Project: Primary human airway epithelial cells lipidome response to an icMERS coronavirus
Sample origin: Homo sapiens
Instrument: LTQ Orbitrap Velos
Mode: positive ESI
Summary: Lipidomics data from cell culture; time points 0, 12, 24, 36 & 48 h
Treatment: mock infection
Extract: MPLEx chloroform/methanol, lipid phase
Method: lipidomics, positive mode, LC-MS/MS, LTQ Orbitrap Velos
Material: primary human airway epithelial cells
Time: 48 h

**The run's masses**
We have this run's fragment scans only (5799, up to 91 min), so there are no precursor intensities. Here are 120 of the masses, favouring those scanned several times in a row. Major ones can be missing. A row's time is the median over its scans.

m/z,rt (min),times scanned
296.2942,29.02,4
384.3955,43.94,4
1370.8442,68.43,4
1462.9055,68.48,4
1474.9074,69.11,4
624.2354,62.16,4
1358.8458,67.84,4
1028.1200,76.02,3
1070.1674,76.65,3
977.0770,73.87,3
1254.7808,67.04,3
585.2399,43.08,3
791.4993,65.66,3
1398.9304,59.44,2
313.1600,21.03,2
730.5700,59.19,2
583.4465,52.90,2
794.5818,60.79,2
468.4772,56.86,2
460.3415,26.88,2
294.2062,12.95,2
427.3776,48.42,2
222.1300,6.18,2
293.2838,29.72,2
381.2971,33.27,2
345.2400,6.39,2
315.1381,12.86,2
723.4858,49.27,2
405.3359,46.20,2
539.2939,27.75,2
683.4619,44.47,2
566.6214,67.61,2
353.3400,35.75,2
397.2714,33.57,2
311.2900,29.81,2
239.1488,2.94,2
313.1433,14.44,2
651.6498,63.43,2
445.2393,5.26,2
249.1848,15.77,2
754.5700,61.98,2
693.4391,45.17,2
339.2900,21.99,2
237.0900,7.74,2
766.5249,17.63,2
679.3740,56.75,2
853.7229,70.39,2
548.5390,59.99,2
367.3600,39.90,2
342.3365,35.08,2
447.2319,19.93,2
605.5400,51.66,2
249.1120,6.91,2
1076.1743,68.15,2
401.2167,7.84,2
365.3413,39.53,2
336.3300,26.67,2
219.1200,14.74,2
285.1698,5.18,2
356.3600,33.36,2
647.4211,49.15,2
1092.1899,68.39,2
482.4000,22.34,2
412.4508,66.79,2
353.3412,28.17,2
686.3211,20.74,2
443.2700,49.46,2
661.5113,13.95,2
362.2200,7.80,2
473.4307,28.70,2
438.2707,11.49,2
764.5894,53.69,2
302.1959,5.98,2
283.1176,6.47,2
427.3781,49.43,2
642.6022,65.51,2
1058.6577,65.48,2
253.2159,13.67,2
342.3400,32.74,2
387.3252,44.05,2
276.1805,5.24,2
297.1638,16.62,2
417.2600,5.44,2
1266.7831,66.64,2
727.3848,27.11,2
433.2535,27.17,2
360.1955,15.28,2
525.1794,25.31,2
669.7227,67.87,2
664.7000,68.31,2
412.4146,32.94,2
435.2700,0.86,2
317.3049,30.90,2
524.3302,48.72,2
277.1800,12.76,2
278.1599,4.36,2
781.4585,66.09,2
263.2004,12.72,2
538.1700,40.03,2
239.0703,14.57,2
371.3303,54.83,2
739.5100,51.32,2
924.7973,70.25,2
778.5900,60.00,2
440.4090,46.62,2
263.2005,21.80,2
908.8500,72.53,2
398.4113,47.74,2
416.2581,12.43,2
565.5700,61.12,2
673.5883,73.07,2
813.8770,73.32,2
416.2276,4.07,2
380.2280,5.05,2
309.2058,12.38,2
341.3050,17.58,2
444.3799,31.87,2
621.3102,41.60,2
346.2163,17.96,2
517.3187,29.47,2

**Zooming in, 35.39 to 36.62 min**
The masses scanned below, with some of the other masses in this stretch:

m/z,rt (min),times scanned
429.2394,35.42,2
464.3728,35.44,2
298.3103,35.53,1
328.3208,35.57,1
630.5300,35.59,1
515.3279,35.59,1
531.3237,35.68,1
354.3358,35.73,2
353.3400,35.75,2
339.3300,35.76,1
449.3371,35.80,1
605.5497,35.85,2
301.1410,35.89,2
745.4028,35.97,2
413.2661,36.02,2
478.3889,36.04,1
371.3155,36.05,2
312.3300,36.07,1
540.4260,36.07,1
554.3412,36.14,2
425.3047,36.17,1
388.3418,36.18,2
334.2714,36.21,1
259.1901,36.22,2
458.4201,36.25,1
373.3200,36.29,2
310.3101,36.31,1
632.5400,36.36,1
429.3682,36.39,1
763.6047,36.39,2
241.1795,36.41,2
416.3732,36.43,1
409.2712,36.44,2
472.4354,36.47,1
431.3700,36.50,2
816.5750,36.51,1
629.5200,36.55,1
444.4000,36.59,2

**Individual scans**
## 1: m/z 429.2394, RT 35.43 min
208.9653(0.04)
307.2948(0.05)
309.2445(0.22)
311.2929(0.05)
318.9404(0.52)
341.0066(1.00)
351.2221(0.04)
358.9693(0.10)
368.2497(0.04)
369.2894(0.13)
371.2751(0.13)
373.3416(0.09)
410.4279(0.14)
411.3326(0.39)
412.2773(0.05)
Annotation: Likely siloxane background ion. A better scan would help confirm this. Confidence 0.93.

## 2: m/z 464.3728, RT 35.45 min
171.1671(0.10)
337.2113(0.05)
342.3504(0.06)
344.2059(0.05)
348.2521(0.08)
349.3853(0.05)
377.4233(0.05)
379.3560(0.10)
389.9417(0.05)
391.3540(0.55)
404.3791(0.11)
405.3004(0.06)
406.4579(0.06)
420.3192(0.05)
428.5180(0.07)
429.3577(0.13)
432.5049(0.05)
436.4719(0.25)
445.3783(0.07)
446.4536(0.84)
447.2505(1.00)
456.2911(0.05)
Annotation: Ion formula probably C28H50NO4+. A better scan would help confirm this. Much of the strong signal is not assigned to this ion.

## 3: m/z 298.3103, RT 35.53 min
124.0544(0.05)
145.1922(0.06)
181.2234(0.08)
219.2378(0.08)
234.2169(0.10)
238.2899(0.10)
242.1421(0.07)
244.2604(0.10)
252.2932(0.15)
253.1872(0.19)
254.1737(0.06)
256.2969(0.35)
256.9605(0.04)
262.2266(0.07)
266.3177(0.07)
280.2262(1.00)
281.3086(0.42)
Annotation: Ion formula probably C19H40NO+.

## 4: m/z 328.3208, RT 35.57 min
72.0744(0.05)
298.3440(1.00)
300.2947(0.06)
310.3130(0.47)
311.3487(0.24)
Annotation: Ion formula probably C20H42NO2+. Much of the strong signal is not assigned to this ion.

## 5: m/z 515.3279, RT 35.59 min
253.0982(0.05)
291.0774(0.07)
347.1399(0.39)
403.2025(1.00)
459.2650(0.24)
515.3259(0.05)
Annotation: Ion C31H48O4P+, likely [M+H]+ of C31H47O4P; structure open. Confidence 0.85.
Peak assignments:
- m/z 253.0982 C13H18O3P+
- m/z 291.0774 C15H16O4P+
- m/z 347.1399 C19H24O4P+
- m/z 403.2025 C23H32O4P+
- m/z 459.2650 C27H40O4P+ (C4H8 lost)
- m/z 515.3259 C31H48O4P+ (precursor)

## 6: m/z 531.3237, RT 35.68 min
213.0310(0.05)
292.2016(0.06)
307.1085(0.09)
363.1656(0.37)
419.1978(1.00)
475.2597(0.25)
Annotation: Ion formula probably C31H48O5P+. Confidence 0.62.
Peak assignments:
- m/z 213.0310 C9H10O4P+
- m/z 307.1085 C16H20O4P+
- m/z 419.1978 C23H32O5P+
- m/z 475.2597 C27H40O5P+ (C4H8 lost)

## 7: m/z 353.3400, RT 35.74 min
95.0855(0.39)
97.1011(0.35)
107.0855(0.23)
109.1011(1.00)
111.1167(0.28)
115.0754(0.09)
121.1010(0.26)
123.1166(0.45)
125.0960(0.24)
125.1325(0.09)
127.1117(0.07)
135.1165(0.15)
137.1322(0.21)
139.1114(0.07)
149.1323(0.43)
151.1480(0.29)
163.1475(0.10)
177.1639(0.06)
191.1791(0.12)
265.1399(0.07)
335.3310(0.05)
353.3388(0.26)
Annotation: Ion C23H45O2+, likely [M+H]+ of C23H44O2; structure open. Confidence 0.90.
Peak assignments:
- m/z 95.0855 C7H11+
- m/z 97.1011 C7H13+
- m/z 107.0855 C8H11+
- m/z 109.1011 C8H13+
- m/z 111.1167 C8H15+
- m/z 115.0754 C6H11O2+
- m/z 121.1010 C9H13+
- m/z 123.1166 C9H15+
- m/z 125.0960 C8H13O+
- m/z 125.1325 C9H17+
- m/z 127.1117 C8H15O+
- m/z 135.1165 C10H15+
- m/z 137.1322 C10H17+
- m/z 139.1114 C9H15O+
- m/z 149.1323 C11H17+
- m/z 151.1480 C11H19+
- m/z 163.1475 C12H19+
- m/z 177.1639 C13H21+
- m/z 191.1791 C14H23+
- m/z 335.3310 C23H43O+ (H2O lost)
- m/z 353.3388 C23H45O2+ (precursor)

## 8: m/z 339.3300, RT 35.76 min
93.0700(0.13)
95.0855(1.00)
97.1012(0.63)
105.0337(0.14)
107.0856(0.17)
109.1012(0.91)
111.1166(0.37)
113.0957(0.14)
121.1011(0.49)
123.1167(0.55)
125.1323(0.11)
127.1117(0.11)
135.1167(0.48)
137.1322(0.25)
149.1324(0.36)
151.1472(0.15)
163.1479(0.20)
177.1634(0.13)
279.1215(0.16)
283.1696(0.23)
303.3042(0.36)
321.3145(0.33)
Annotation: Fragments with one fitting formula: 137.1322 C10H17+, 135.1167 C10H15+, 127.1117 C8H15O+, 125.1323 C9H17+, 123.1167 C9H15+, 121.1011 C9H13+, 111.1166 C8H15+, 109.1012 C8H13+, 107.0856 C8H11+, 97.1012 C7H13+, 95.0855 C7H11+, 93.0700 C7H9+.

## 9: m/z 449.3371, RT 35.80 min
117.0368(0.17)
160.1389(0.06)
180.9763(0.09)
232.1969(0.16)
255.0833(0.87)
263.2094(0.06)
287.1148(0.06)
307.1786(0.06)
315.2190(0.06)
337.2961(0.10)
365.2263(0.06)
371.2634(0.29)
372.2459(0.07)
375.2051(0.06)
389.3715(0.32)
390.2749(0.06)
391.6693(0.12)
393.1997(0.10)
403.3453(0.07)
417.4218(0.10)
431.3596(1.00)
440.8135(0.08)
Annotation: Ion formula probably C26H45N2O4+. A better scan would help confirm this. Much of the strong signal is not assigned to this ion.

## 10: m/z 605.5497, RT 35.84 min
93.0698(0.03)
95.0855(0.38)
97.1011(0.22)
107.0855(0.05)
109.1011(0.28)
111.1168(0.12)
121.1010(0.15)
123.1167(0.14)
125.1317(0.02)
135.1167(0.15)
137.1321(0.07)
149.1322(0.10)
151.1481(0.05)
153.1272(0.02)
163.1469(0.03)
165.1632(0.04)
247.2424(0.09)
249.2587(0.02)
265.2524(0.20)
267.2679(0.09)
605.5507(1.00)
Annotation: The ion is C39H73O4+. Confidence 1.00. Likely class: Glycerolipids.
Peak assignments:
- m/z 93.0698 C7H9+
- m/z 95.0855 C7H11+
- m/z 97.1011 C7H13+
- m/z 107.0855 C8H11+
- m/z 109.1011 C8H13+
- m/z 111.1168 C8H15+
- m/z 121.1010 C9H13+
- m/z 123.1167 C9H15+
- m/z 125.1317 C9H17+
- m/z 135.1167 C10H15+
- m/z 137.1321 C10H17+
- m/z 149.1322 C11H17+
- m/z 151.1481 C11H19+
- m/z 153.1272 C10H17O+
- m/z 163.1469 C12H19+
- m/z 165.1632 C12H21+
- m/z 247.2424 C18H31+
- m/z 249.2587 C18H33+
- m/z 265.2524 C18H33O+
- m/z 267.2679 C18H35O+
- m/z 605.5507 C39H73O4+ (precursor)

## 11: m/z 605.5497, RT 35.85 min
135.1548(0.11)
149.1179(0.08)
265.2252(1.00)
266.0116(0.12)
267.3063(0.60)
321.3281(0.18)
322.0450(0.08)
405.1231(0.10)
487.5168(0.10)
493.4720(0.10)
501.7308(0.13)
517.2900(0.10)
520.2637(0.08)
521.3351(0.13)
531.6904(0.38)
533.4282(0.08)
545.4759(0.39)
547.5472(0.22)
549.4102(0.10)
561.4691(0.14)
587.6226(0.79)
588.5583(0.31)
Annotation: The ion is C39H73O4+. A better scan would help confirm this.

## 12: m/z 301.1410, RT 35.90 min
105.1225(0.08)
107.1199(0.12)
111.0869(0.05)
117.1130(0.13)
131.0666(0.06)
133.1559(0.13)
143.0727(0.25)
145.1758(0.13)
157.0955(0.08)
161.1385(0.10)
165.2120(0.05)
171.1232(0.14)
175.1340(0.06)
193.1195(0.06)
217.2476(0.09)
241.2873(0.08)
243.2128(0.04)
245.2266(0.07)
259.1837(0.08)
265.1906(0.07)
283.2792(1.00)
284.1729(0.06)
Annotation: Ion formula probably C16H22NaO4+. A better scan would help confirm this. Much of the strong signal is not assigned to this ion.

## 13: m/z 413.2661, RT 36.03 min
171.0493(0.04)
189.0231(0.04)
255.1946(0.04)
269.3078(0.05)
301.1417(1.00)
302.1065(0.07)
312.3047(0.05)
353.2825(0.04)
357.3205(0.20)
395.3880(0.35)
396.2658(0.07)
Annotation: Ion formula probably C24H38NaO4+. Confidence 0.68. Likely class: Benzene and substituted derivatives.
Ranked candidates for C24H38O4 [M+Na]+:
- Diisooctyl phthalate, CC(C)CCCCCOC(=O)c1ccccc1C(=O)OCCCCCC(C)C: 0.07
- Dioctyl Phthalate, CCCCCCCCOC(=O)c1ccccc1C(=O)OCCCCCCCC: 0.04
- something else: 0.89
Peak assignments:
- m/z 255.1946 C15H27O3+
- m/z 301.1417 C16H22NaO4+

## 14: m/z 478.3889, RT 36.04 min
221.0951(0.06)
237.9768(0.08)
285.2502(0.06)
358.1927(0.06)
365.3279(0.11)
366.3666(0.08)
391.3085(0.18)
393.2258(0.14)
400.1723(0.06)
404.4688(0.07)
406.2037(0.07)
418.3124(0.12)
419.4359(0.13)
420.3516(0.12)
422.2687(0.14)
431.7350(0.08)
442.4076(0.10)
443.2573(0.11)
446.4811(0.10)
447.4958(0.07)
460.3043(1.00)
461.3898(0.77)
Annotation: Ion formula probably C29H52NO4+.

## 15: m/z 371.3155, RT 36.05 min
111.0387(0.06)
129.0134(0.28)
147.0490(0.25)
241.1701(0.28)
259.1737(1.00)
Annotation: The ion is C22H43O4+. A better scan would help confirm this. Much of the strong signal is not assigned to this ion.

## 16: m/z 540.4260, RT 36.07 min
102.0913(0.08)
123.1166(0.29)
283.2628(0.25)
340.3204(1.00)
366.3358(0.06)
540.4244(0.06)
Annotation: Ion C31H58NO6+, likely [M+H]+ of C31H57NO6; structure open. Confidence 0.92. Likely class: Fatty Acyls.
Ranked candidates for C31H57NO6 [M+H]+:
- CCCCCCCCCCCCCCCC(=O)OCCN1C(C)(C)CC(OC(=O)CCC(=O)O)CC1(C)C (in silico): 0.22
- something else: 0.78
Peak assignments:
- m/z 102.0913 C5H12NO+
- m/z 123.1166 C9H15+
- m/z 283.2628 C18H35O2+
- m/z 340.3204 C21H42NO2+
- m/z 366.3358 C23H44NO2+
- m/z 540.4244 C31H58NO6+ (precursor)

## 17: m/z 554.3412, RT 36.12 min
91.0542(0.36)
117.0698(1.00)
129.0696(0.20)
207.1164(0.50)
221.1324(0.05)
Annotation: Tentative formulas, best first: C40H44NO+, score 0.52. The first would be C40H43NO as [M+H]+. If C40H44NO+: peaks explained: 221.1324 C17H17+, 207.1164 C16H15+, 129.0696 C10H9+, 117.0698 C9H9+, 91.0542 C7H7+.

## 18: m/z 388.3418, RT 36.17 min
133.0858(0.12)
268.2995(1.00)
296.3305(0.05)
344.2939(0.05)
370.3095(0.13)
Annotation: Ion formula probably C22H46NO4+. A better scan would help confirm this. Confidence 0.84.
Ranked candidates for C22H42O4 [M+NH4]+:
- Di(2-ethylhexyl) adipate, CCCCC(CC)COC(=O)CCCCC(=O)OCC(CC)CCCC: 0.08
- Dioctyl adipate, CCCCCCCCOC(=O)CCCCC(=O)OCCCCCCCC: 0.03
- something else: 0.89
Peak assignments:
- m/z 268.2995 C18H38N+
- m/z 296.3305 C20H42N+ (C2H4O4 lost)

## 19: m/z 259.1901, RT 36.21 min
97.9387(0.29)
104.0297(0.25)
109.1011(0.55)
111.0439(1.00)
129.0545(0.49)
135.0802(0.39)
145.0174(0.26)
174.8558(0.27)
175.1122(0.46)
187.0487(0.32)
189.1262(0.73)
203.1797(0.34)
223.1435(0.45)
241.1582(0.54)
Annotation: The ion is C14H27O4+. Confidence 0.92.
Ranked candidates for C14H26O4 [M+H]+:
- dibutyladipate, CCCCOC(=O)CCCCC(=O)OCCCC: 0.29
- Diisobutyl adipate, CC(C)COC(=O)CCCCC(=O)OCC(C)C: 0.11
- 6-(6-methylheptoxy)-6-oxohexanoic acid, CC(C)CCCCCOC(=O)CCCCC(=O)O: 0.06
- something else: 0.54
Peak assignments:
- m/z 109.1011 C8H13+
- m/z 111.0439 C6H7O2+
- m/z 129.0545 C6H9O3+
- m/z 135.0802 C9H11O+
- m/z 175.1122 C12H15O+
- m/z 189.1262 C13H17O+

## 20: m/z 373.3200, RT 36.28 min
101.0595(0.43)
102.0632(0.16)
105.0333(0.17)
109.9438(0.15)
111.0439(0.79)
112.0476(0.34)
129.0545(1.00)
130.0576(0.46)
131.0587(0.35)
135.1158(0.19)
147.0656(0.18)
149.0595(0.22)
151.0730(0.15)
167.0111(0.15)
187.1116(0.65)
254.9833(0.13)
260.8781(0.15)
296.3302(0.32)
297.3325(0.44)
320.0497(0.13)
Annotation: Fragments with one fitting formula: 129.0545 C6H9O3+, 111.0439 C6H7O2+.

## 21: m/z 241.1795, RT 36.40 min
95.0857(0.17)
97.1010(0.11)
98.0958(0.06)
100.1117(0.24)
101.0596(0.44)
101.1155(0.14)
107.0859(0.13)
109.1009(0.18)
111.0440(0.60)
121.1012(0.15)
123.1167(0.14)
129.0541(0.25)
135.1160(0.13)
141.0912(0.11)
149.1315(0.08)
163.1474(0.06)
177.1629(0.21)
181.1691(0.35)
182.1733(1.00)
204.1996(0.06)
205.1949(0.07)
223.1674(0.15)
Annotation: The ion is C14H25O3+. Another ion of the same compound would help confirm this. Confidence 0.94.
Peak assignments:
- m/z 95.0857 C7H11+
- m/z 97.1010 C7H13+
- m/z 101.0596 C5H9O2+
- m/z 107.0859 C8H11+
- m/z 109.1009 C8H13+
- m/z 111.0440 C6H7O2+
- m/z 121.1012 C9H13+
- m/z 123.1167 C9H15+
- m/z 129.0541 C6H9O3+
- m/z 135.1160 C10H15+
- m/z 141.0912 C8H13O2+
- m/z 149.1315 C11H17+ (C3H8O3 lost)
- m/z 163.1474 C12H19+ (C2H6O3 lost)
- m/z 177.1629 C13H21+ (CH2O2 + H2O lost)

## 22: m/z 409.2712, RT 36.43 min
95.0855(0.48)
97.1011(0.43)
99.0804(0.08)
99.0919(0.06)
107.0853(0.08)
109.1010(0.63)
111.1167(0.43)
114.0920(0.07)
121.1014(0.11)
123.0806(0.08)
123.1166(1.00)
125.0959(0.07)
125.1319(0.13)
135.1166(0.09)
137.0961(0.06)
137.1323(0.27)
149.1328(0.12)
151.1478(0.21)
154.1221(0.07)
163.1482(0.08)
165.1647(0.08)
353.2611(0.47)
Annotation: Fragments with one fitting formula: 163.1482 C12H19+, 151.1478 C11H19+, 149.1328 C11H17+, 137.1323 C10H17+, 137.0961 C9H13O+, 135.1166 C10H15+, 125.1319 C9H17+, 123.1166 C9H15+, 123.0806 C8H11O+, 121.1014 C9H13+, 114.0920 C6H12NO+, 111.1167 C8H15+, 109.1010 C8H13+, 107.0853 C8H11+, 99.0919 C5H11N2+, 99.0804 C6H11O+, 97.1011 C7H13+, 95.0855 C7H11+. Tentative formulas, best first: C22H37N2O5+, score 0.08.

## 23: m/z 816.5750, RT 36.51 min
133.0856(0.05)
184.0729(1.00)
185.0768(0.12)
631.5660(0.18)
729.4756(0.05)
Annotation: Lipid PS 38:2 (C44H82NO10P, [M+H]+); chains and positions are not fixed. Confidence 0.92.
Peak assignments:
- m/z 184.0729 C5H15NO4P+
- m/z 631.5660 C41H75O4+

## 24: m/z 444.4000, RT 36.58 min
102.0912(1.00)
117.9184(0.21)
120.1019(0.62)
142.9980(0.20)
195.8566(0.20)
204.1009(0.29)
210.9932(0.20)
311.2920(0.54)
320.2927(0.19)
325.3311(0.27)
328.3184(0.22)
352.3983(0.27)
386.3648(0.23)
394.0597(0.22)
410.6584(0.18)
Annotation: Fragments with one fitting formula: 142.9980 C5H3O5+, 120.1019 C5H14NO2+.

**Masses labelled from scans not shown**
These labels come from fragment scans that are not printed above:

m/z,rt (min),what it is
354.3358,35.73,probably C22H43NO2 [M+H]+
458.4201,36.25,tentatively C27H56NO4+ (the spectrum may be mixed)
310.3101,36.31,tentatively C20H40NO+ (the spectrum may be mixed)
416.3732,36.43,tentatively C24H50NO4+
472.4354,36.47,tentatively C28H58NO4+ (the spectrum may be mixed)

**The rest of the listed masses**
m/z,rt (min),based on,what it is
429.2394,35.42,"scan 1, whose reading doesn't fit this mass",unassigned
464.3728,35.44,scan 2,tentatively C28H50NO4+ (the spectrum may be mixed)
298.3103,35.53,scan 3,tentatively C19H40NO+
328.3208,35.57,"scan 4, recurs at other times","tentatively C20H42NO2+ (the spectrum may be mixed) (perhaps background, or a peak's tail)"
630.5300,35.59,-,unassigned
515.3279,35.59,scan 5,probably C31H47O4P [M+H]+
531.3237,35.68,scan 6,tentatively C31H48O5P+
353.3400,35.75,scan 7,probably C23H44O2 [M+H]+
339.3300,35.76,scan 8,unassigned
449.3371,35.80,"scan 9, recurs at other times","tentatively C26H45N2O4+ (the spectrum may be mixed) (perhaps background, or a peak's tail)"
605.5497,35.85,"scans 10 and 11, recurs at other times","C39H73O4+ (perhaps background, or a peak's tail)"
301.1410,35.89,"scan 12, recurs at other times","tentatively C16H22NaO4+ (the spectrum may be mixed) (perhaps background, or a peak's tail)"
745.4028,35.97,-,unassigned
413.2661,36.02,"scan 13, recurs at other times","tentatively C24H38NaO4+ (perhaps background, or a peak's tail)"
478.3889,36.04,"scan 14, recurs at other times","tentatively C29H52NO4+ (perhaps background, or a peak's tail)"
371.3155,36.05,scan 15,probably C22H43O4+ (the spectrum may be mixed)
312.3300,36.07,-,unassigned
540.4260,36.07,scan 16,probably C31H57NO6 [M+H]+
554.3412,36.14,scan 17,unassigned
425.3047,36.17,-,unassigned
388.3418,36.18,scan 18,tentatively C22H46NO4+
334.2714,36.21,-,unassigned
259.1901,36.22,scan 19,C14H27O4+
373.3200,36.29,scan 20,unassigned
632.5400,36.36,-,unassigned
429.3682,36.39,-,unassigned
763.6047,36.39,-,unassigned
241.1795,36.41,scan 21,probably C14H25O3+
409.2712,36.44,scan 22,unassigned
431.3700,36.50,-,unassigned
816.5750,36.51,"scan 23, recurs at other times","PS 38:2, C44H82NO10P [M+H]+ (perhaps background, or a peak's tail)"
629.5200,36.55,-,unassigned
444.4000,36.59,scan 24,unassigned